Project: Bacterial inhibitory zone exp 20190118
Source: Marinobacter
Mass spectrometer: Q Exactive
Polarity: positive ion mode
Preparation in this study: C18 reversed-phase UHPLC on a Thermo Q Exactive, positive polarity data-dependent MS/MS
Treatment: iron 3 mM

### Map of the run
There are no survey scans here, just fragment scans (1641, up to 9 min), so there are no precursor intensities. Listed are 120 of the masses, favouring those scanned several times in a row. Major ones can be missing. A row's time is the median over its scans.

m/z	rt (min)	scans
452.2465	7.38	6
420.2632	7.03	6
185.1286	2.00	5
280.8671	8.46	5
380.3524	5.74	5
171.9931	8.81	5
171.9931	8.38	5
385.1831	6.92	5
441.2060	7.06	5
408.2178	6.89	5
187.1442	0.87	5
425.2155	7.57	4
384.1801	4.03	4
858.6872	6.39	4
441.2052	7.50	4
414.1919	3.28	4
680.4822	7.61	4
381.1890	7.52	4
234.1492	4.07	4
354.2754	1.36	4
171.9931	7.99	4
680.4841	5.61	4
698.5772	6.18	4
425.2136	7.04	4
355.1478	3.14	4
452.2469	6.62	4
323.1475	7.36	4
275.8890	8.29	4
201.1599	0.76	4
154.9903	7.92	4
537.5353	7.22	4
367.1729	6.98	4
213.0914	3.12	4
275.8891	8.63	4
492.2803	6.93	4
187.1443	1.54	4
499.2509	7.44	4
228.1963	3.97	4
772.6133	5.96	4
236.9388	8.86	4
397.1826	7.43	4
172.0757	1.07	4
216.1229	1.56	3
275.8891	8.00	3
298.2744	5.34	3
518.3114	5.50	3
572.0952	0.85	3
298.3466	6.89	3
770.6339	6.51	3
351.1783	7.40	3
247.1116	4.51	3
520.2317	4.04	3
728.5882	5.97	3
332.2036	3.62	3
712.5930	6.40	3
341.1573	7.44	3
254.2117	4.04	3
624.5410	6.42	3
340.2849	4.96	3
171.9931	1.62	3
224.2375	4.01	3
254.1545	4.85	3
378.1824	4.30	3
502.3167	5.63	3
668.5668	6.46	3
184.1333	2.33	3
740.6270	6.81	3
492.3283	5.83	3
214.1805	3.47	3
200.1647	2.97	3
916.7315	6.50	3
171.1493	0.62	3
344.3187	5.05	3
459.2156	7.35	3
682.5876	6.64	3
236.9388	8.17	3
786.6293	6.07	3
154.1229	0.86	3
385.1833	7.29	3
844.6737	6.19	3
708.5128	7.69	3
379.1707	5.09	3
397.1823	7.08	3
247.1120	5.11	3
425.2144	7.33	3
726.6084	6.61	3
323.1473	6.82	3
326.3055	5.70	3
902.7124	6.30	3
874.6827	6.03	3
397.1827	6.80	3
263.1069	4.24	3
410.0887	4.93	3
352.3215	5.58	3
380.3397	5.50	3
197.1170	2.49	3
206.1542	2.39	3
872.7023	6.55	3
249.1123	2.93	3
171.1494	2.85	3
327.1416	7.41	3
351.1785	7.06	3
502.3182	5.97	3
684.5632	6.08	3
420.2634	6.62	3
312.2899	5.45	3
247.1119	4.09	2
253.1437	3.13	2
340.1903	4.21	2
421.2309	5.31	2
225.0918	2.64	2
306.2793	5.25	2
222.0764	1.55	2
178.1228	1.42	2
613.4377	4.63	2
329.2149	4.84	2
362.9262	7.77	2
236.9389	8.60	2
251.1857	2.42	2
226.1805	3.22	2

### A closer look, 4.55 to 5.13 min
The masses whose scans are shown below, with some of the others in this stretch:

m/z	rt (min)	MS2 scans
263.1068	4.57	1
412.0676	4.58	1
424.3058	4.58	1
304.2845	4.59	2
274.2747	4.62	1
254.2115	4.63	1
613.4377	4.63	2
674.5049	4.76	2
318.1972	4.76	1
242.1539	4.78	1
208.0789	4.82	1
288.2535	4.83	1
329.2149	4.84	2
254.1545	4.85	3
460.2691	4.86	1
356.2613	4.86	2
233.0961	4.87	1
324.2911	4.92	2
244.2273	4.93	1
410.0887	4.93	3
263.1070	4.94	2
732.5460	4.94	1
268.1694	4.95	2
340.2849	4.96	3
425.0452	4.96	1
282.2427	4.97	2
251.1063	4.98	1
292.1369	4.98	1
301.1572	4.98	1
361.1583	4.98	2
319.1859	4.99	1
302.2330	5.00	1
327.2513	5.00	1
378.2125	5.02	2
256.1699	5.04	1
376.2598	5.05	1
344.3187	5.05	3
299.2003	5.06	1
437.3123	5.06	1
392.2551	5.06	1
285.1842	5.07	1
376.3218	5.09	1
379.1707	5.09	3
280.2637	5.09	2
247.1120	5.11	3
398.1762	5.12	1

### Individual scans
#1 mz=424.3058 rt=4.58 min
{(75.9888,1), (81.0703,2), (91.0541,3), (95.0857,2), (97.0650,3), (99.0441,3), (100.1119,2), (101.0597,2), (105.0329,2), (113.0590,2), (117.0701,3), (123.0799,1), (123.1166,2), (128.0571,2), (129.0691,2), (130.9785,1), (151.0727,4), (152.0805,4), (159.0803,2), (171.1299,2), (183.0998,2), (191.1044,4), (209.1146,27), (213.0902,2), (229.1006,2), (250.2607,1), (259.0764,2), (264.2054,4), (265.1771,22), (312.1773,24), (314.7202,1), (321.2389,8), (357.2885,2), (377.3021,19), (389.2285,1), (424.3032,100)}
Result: Small ions: 123.1166 C9H15+, 117.0701 C9H9+, 101.0597 C5H9O2+, 100.1119 C6H14N+, 99.0441 C5H7O2+, 97.0650 C6H9O+, 95.0857 C7H11+, 91.0541 C7H7+, 81.0703 C6H9+. Formula: undetermined. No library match.

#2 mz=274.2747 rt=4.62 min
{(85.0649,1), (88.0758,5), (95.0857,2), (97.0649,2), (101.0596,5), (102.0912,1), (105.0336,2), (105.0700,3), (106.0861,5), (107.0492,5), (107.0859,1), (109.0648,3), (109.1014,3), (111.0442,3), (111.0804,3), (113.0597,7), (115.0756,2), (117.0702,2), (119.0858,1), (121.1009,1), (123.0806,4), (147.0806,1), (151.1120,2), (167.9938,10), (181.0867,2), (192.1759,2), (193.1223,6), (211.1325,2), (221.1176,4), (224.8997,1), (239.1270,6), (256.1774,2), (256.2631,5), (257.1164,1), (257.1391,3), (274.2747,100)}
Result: Best ion formula, uncertain: C16H36NO2+.

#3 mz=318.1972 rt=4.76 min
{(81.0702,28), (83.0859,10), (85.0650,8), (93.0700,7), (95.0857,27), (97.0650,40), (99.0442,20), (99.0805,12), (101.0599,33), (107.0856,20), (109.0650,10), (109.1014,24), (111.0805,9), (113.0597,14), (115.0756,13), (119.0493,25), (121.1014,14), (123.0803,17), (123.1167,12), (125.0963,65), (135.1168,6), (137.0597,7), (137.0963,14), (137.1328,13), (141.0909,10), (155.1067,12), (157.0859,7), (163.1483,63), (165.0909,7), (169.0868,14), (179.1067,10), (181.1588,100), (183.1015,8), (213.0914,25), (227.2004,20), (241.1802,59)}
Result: Small ions: 163.1483 C12H19+, 137.1328 C10H17+, 135.1168 C10H15+, 123.1167 C9H15+, 121.1014 C9H13+, 115.0756 C6H11O2+, 113.0597 C6H9O2+, 111.0805 C7H11O+, 109.1014 C8H13+, 109.0650 C7H9O+, 107.0856 C8H11+, 101.0599 C5H9O2+, 99.0805 C6H11O+, 99.0442 C5H7O2+, 97.0650 C6H9O+, 95.0857 C7H11+, 93.0700 C7H9+, 85.0650 C5H9O+, 83.0859 C6H11+, 81.0702 C6H9+. Formula: undetermined. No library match.

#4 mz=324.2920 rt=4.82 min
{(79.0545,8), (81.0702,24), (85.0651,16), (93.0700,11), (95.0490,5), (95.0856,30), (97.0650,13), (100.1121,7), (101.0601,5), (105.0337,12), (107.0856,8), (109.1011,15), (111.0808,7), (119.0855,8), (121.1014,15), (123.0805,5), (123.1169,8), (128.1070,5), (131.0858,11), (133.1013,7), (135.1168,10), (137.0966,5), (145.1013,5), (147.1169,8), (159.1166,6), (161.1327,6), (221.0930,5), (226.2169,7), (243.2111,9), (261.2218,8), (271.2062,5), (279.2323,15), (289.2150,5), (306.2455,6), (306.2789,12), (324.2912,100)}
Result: Small ions: 137.0966 C9H13O+, 123.1169 C9H15+, 121.1014 C9H13+, 119.0855 C9H11+, 111.0808 C7H11O+, 109.1011 C8H13+, 107.0856 C8H11+, 101.0601 C5H9O2+, 100.1121 C6H14N+, 97.0650 C6H9O+, 95.0856 C7H11+, 95.0490 C6H7O+, 93.0700 C7H9+, 85.0651 C5H9O+, 81.0702 C6H9+, 79.0545 C6H7+. Formula: undetermined. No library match.

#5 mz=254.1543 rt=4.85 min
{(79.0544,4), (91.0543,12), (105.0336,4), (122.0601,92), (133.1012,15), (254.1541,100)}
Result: [M+H]+ of C17H19NO; best candidate, uncertain: N-(2-methyl-1-phenylpropan-2-yl)benzamide, CC(C)(Cc1ccccc1)NC(=O)c1ccccc1.
Candidates for C17H19NO [M+H]+, with the chance of each:
N-(2-methyl-1-phenylpropan-2-yl)benzamide, CC(C)(Cc1ccccc1)NC(=O)c1ccccc1 61%
not listed 39%
Fragment ions:
254.1541 = C17H20NO+ precursor
133.1012 = C10H13+
122.0601 = C7H8NO+
105.0336 = C7H5O+
91.0543 = C7H7+
79.0544 = C6H7+

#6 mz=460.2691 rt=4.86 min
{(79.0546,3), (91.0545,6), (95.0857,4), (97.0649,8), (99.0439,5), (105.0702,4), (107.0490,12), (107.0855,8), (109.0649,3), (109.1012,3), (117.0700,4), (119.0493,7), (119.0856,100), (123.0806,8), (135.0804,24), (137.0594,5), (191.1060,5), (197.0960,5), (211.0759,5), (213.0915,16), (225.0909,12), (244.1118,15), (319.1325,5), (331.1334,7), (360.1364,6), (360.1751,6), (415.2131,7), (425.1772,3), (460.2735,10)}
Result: Candidate ion formulas, none certain: C26H38NO6+, score 0.64. If C26H38NO6+: fragments: 415.2131 C24H31O6+, 244.1118 C18H14N+, 225.0909 C15H13O2+, 213.0915 C14H13O2+, 211.0759 C14H11O2+, 197.0960 C14H13O+, 191.1060 C12H15O2+, 137.0594 C8H9O2+, 135.0804 C9H11O+, 119.0856 C9H11+, 119.0493 C8H7O+, 117.0700 C9H9+, 107.0855 C8H11+, 107.0490 C7H7O+, 99.0439 C5H7O2+, 97.0649 C6H9O+, 91.0545 C7H7+. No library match. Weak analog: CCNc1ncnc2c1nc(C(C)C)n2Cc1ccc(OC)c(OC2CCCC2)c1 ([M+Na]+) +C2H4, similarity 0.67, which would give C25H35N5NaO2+.

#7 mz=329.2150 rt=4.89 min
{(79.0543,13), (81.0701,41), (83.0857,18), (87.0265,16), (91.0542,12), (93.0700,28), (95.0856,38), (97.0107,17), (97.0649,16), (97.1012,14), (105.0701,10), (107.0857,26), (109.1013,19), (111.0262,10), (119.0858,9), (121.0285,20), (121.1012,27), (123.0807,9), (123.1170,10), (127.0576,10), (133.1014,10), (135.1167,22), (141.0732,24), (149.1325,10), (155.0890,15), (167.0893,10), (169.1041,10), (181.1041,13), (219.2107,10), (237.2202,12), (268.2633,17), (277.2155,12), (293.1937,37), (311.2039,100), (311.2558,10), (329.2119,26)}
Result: Best ion formula, uncertain: C18H33O3S+.
Fragment ions:
329.2119 = C18H33O3S+ precursor
311.2039 = C18H31O2S+ (loss of H2O)
293.1937 = C18H29OS+ (loss of 2 H2O)
277.2155 = C18H29O2+
219.2107 = C16H27+
181.1041 = C11H17S+
169.1041 = C10H17S+
167.0893 = C10H15S+
155.0890 = C9H15S+
149.1325 = C11H17+
141.0732 = C8H13S+
135.1167 = C10H15+
133.1014 = C10H13+
127.0576 = C7H11S+
123.1170 = C9H15+
121.1012 = C9H13+
121.0285 = C7H5O2+
119.0858 = C9H11+
111.0262 = C6H7S+
109.1013 = C8H13+
107.0857 = C8H11+
105.0701 = C8H9+
97.1012 = C7H13+
97.0649 = C6H9O+
97.0107 = C5H5S+
95.0856 = C7H11+
93.0700 = C7H9+
91.0542 = C7H7+
87.0265 = C4H7S+
83.0857 = C6H11+
81.0701 = C6H9+
79.0543 = C6H7+

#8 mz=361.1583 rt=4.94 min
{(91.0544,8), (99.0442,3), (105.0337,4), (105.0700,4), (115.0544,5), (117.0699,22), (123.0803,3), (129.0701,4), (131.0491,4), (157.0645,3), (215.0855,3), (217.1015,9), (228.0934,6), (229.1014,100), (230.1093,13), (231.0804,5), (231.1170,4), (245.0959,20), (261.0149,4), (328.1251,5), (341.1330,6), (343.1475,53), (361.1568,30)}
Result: C27H21O+; most likely C27H20O as [M+H]+. No structure assigned.
Fragment ions:
361.1568 = C27H21O+ precursor
343.1475 = C27H19+ (loss of H2O)
245.0959 = C18H13O+
231.0804 = C17H11O+
230.1093 = C18H14+•
229.1014 = C18H13+
217.1015 = C17H13+
117.0699 = C9H9+
115.0544 = C9H7+
105.0700 = C8H9+
91.0544 = C7H7+

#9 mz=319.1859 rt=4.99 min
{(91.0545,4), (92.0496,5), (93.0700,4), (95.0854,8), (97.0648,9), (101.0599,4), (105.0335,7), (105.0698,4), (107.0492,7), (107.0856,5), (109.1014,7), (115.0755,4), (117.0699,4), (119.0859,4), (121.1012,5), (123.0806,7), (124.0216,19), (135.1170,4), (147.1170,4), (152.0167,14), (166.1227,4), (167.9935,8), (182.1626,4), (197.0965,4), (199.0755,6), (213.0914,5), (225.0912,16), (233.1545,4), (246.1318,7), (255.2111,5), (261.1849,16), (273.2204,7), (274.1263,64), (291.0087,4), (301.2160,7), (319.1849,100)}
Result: Small ions: 166.1227 C10H16NO+, 147.1170 C11H15+, 135.1170 C10H15+, 121.1012 C9H13+, 119.0859 C9H11+, 117.0699 C9H9+, 115.0755 C6H11O2+, 109.1014 C8H13+, 107.0856 C8H11+, 107.0492 C7H7O+, 105.0698 C8H9+, 101.0599 C5H9O2+, 97.0648 C6H9O+, 95.0854 C7H11+, 93.0700 C7H9+, 92.0496 C6H6N+, 91.0545 C7H7+. Formula: undetermined. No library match.

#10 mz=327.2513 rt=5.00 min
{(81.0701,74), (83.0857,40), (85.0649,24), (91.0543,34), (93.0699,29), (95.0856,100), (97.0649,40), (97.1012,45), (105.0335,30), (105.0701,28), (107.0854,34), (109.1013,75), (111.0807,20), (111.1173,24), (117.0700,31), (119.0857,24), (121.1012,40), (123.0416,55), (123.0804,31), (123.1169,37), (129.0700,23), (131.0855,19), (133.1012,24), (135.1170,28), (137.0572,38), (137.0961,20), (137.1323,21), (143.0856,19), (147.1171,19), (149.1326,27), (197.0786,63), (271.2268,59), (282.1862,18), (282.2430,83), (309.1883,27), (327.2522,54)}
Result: Small ions: 149.1326 C11H17+, 137.1323 C10H17+, 137.0961 C9H13O+, 135.1170 C10H15+, 123.1169 C9H15+, 121.1012 C9H13+, 119.0857 C9H11+, 117.0700 C9H9+, 111.1173 C8H15+, 111.0807 C7H11O+, 109.1013 C8H13+, 107.0854 C8H11+, 105.0701 C8H9+, 97.1012 C7H13+, 97.0649 C6H9O+, 95.0856 C7H11+, 93.0699 C7H9+, 91.0543 C7H7+, 85.0649 C5H9O+, 83.0857 C6H11+, 81.0701 C6H9+. Formula: undetermined. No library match.

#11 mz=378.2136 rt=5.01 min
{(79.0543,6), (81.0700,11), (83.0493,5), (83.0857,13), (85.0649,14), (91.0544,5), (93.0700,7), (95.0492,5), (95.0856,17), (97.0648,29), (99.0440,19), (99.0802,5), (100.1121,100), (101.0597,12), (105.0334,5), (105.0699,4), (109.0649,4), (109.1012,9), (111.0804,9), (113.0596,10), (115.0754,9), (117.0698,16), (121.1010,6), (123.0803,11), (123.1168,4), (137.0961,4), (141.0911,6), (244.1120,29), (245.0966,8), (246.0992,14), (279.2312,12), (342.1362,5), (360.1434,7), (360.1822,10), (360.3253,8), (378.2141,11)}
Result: Best ion formula, uncertain: C17H32NO8+.
Fragment ions:
378.2141 = C17H32NO8+ precursor
141.0911 = C8H13O2+
137.0961 = C9H13O+
123.1168 = C9H15+
121.1010 = C9H13+
117.0698 = C9H9+
115.0754 = C6H11O2+
113.0596 = C6H9O2+
111.0804 = C7H11O+
109.1012 = C8H13+
109.0649 = C7H9O+
105.0699 = C8H9+
105.0334 = C7H5O+
101.0597 = C5H9O2+
100.1121 = C6H14N+
99.0802 = C6H11O+
99.0440 = C5H7O2+
97.0648 = C6H9O+
95.0856 = C7H11+
95.0492 = C6H7O+
93.0700 = C7H9+
91.0544 = C7H7+
85.0649 = C5H9O+
83.0857 = C6H11+
83.0493 = C5H7O+
81.0700 = C6H9+
79.0543 = C6H7+

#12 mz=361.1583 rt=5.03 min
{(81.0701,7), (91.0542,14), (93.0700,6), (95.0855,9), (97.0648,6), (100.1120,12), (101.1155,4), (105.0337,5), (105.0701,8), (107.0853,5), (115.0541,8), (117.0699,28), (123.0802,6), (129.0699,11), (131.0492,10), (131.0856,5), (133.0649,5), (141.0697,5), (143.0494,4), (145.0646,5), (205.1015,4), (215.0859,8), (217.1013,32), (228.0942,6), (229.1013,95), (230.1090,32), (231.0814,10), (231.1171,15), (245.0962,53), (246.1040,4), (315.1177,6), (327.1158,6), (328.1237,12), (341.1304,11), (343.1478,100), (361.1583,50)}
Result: C27H21O+; most likely C27H20O as [M+H]+. No structure assigned.
Fragment ions:
361.1583 = C27H21O+ precursor
343.1478 = C27H19+ (loss of H2O)
328.1237 = C26H16+•
327.1158 = C26H15+
315.1177 = C25H15+ (loss of C2H6O)
245.0962 = C18H13O+
231.1171 = C18H15+
231.0814 = C17H11O+
230.1090 = C18H14+•
229.1013 = C18H13+
217.1013 = C17H13+
215.0859 = C17H11+
205.1015 = C16H13+
145.0646 = C10H9O+
143.0494 = C10H7O+
141.0697 = C11H9+
133.0649 = C9H9O+
131.0856 = C10H11+
131.0492 = C9H7O+
129.0699 = C10H9+
117.0699 = C9H9+
115.0541 = C9H7+
107.0853 = C8H11+
105.0701 = C8H9+
105.0337 = C7H5O+
97.0648 = C6H9O+
95.0855 = C7H11+
93.0700 = C7H9+
91.0542 = C7H7+
81.0701 = C6H9+

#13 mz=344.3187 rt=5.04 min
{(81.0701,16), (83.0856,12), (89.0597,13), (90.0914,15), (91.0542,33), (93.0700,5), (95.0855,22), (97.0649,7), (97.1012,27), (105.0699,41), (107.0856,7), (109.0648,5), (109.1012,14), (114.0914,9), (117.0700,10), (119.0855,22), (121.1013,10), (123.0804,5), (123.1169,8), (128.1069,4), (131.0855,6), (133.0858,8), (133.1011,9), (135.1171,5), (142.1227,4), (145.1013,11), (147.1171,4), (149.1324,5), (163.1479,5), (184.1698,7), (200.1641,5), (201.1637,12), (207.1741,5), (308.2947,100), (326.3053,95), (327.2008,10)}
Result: Small ions: 133.1011 C10H13+, 133.0858 C6H13O3+, 131.0855 C10H11+, 123.1169 C9H15+, 121.1013 C9H13+, 119.0855 C9H11+, 117.0700 C9H9+, 114.0914 C6H12NO+, 109.1012 C8H13+, 107.0856 C8H11+, 105.0699 C8H9+, 97.1012 C7H13+, 97.0649 C6H9O+, 95.0855 C7H11+, 93.0700 C7H9+, 91.0542 C7H7+, 90.0914 C4H12NO+, 89.0597 C4H9O2+, 83.0856 C6H11+, 81.0701 C6H9+. Formula: undetermined. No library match.

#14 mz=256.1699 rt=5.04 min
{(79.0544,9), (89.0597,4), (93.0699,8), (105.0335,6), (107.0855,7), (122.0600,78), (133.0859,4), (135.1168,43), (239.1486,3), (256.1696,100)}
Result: Ion formula C17H22NO+; adduct and structure open.
Fragment ions:
256.1696 = C17H22NO+ precursor
135.1168 = C10H15+
122.0600 = C7H8NO+
107.0855 = C8H11+
105.0335 = C7H5O+
93.0699 = C7H9+
79.0544 = C6H7+

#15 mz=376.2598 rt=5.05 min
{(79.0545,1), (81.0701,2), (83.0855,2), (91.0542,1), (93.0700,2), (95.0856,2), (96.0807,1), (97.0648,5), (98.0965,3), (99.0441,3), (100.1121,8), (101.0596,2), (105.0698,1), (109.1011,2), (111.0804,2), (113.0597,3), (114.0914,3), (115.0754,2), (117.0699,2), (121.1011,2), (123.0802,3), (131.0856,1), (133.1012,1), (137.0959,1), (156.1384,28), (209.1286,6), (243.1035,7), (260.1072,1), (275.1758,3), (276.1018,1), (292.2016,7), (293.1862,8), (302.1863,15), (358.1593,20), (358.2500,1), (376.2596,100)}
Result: C21H34N3O3+; most likely C21H33N3O3 as [M+H]+. No structure assigned.
Candidates for C21H33N3O3 [M+H]+, with the chance of each:
CC(C)(C)C(=O)Nc1cc(NC(=O)C(C)(C)C)cc(NC(=O)C(C)(C)C)c1 18%
not listed 82%
Fragment ions:
376.2596 = C21H34N3O3+ precursor
358.2500 = C21H32N3O2+ (loss of H2O)
302.1863 = C17H24N3O2+ (loss of C4H10O)
293.1862 = C16H25N2O3+ (loss of C5H9N)
292.2016 = C16H26N3O2+ (loss of C5H8O)
275.1758 = C16H23N2O2+
209.1286 = C11H17N2O2+
156.1384 = C9H18NO+
137.0959 = C9H13O+
133.1012 = C10H13+
131.0856 = C10H11+
121.1011 = C9H13+
117.0699 = C9H9+
115.0754 = C6H11O2+
114.0914 = C6H12NO+
113.0597 = C6H9O2+
111.0804 = C7H11O+
109.1011 = C8H13+
105.0698 = C8H9+
101.0596 = C5H9O2+
100.1121 = C6H14N+
99.0441 = C5H7O2+
98.0965 = C6H12N+
97.0648 = C6H9O+
96.0807 = C6H10N+
95.0856 = C7H11+
93.0700 = C7H9+
91.0542 = C7H7+
83.0855 = C6H11+
81.0701 = C6H9+
79.0545 = C6H7+

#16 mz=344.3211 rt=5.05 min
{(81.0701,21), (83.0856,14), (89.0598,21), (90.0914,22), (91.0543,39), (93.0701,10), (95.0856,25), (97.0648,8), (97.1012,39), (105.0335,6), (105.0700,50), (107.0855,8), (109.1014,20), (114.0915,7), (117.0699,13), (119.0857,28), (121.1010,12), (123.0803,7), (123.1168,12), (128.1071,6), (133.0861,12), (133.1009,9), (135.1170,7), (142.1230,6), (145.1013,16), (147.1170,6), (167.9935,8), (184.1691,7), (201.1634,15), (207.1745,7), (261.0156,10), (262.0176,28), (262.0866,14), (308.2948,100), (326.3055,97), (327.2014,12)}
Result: Small ions: 142.1230 C8H16NO+, 135.1170 C10H15+, 133.1009 C10H13+, 133.0861 C6H13O3+, 128.1071 C7H14NO+, 123.1168 C9H15+, 121.1010 C9H13+, 119.0857 C9H11+, 117.0699 C9H9+, 114.0915 C6H12NO+, 109.1014 C8H13+, 107.0855 C8H11+, 105.0700 C8H9+, 97.1012 C7H13+, 97.0648 C6H9O+, 95.0856 C7H11+, 93.0701 C7H9+, 91.0543 C7H7+, 90.0914 C4H12NO+, 89.0598 C4H9O2+, 83.0856 C6H11+, 81.0701 C6H9+. Formula: undetermined. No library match.

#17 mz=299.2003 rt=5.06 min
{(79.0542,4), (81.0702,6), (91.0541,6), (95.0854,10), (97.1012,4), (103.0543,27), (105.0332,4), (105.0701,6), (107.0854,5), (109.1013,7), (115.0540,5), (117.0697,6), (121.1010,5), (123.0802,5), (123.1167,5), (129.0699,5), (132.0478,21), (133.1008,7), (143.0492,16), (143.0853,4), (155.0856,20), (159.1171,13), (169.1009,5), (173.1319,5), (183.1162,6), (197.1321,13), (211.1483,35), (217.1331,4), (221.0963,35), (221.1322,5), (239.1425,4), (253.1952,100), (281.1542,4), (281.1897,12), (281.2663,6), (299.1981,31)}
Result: Ion formula C20H27O2+; adduct and structure open.
Candidates, with the chance of each:
CC(C)c1ccc2c(c1)C(O)CC1C(C)(C(=O)O)CCCC21C as [M+H-H2O]+ 20%
CC(C)c1ccc2c(c1)CC1OC(=O)C3(C)CCCC2(C)C13 as [M+H]+ 7%
CC(C)c1ccc2c(c1)CC=C1C(C)(C(=O)O)CCCC12C as [M+H]+ 3%
CC(C)c1ccc2c(c1)CCC1C3(C)CCCC21C(=O)OC3 as [M+H]+ (in silico) 3%
not listed 67%
Fragment ions:
299.1981 = C20H27O2+ precursor
281.1897 = C20H25O+ (loss of H2O)
253.1952 = C19H25+ (loss of CH2O2)
221.1322 = C17H17+
211.1483 = C16H19+ (loss of C4H8O2)
197.1321 = C15H17+
183.1162 = C14H15+
173.1319 = C13H17+
169.1009 = C13H13+
159.1171 = C12H15+
155.0856 = C12H11+
143.0853 = C11H11+
143.0492 = C10H7O+
133.1008 = C10H13+
129.0699 = C10H9+
123.1167 = C9H15+
121.1010 = C9H13+
117.0697 = C9H9+
115.0540 = C9H7+
109.1013 = C8H13+
107.0854 = C8H11+
105.0701 = C8H9+
103.0543 = C8H7+
95.0854 = C7H11+
91.0541 = C7H7+
81.0702 = C6H9+

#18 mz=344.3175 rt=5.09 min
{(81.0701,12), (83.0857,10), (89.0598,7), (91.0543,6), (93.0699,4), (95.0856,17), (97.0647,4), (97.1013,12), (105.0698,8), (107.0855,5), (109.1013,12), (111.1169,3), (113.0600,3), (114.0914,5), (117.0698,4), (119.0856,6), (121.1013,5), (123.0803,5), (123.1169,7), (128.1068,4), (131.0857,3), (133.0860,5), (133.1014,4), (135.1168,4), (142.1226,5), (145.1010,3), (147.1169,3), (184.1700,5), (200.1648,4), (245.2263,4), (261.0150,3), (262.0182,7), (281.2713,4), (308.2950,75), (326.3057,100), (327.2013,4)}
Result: C20H42NO3+; most likely C20H41NO3 as [M+H]+. No structure assigned.
Fragment ions:
326.3057 = C20H40NO2+ (loss of H2O)
308.2950 = C20H38NO+ (loss of 2 H2O)
200.1648 = C11H22NO2+
184.1700 = C11H22NO+
142.1226 = C8H16NO+
133.1014 = C10H13+
123.1169 = C9H15+
121.1013 = C9H13+
119.0856 = C9H11+
117.0698 = C9H9+
114.0914 = C6H12NO+
109.1013 = C8H13+
107.0855 = C8H11+
105.0698 = C8H9+
97.1013 = C7H13+
97.0647 = C6H9O+
95.0856 = C7H11+
91.0543 = C7H7+
83.0857 = C6H11+
81.0701 = C6H9+

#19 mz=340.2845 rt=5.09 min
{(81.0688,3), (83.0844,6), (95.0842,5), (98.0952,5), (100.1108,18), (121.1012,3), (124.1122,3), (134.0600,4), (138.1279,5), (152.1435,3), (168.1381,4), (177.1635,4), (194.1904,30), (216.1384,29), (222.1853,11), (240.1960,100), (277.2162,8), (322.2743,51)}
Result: C20H38NO3+; most likely C20H37NO3 as [M+H]+. No structure assigned.
Fragment ions:
322.2743 = C20H36NO2+ (loss of H2O)
277.2162 = C18H29O2+
240.1960 = C14H26NO2+
222.1853 = C14H24NO+
194.1904 = C13H24N+
138.1279 = C9H16N+
134.0600 = C8H8NO+

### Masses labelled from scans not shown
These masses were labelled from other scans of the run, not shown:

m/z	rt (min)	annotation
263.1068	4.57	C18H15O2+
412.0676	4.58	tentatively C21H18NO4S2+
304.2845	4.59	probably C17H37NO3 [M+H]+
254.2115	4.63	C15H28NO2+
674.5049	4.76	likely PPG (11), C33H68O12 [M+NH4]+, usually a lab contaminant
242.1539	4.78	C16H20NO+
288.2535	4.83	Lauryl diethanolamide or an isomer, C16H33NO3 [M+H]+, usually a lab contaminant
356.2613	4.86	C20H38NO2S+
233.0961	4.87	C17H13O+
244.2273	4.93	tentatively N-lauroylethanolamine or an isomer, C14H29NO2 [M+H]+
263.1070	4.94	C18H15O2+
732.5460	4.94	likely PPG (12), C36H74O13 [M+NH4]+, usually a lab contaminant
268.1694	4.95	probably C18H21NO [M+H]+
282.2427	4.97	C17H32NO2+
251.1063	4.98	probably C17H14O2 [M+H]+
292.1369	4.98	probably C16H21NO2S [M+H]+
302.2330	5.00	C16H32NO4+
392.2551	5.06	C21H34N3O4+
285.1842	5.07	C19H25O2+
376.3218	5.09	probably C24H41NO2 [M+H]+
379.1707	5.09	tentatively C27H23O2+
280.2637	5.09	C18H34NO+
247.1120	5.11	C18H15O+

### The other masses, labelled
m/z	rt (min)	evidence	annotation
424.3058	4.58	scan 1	unassigned
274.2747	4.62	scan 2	tentatively C16H36NO2+
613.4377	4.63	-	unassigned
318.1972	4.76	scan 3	unassigned
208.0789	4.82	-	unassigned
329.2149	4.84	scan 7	tentatively C18H33O3S+
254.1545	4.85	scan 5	tentatively N-(2-methyl-1-phenylpropan-2-yl)benzamide, C17H19NO [M+H]+
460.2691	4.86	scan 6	unassigned
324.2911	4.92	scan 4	unassigned
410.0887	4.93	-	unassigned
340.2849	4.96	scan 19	probably C20H37NO3 [M+H]+
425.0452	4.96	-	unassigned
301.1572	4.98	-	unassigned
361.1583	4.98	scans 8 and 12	probably C27H20O [M+H]+
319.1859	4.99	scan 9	unassigned
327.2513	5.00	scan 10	unassigned
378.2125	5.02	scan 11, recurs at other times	tentatively C17H32NO8+ (perhaps background, or a peak's tail)
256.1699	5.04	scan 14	C17H22NO+
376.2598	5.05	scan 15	probably C21H33N3O3 [M+H]+
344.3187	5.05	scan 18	probably C20H41NO3 [M+H]+
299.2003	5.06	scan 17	C20H27O2+
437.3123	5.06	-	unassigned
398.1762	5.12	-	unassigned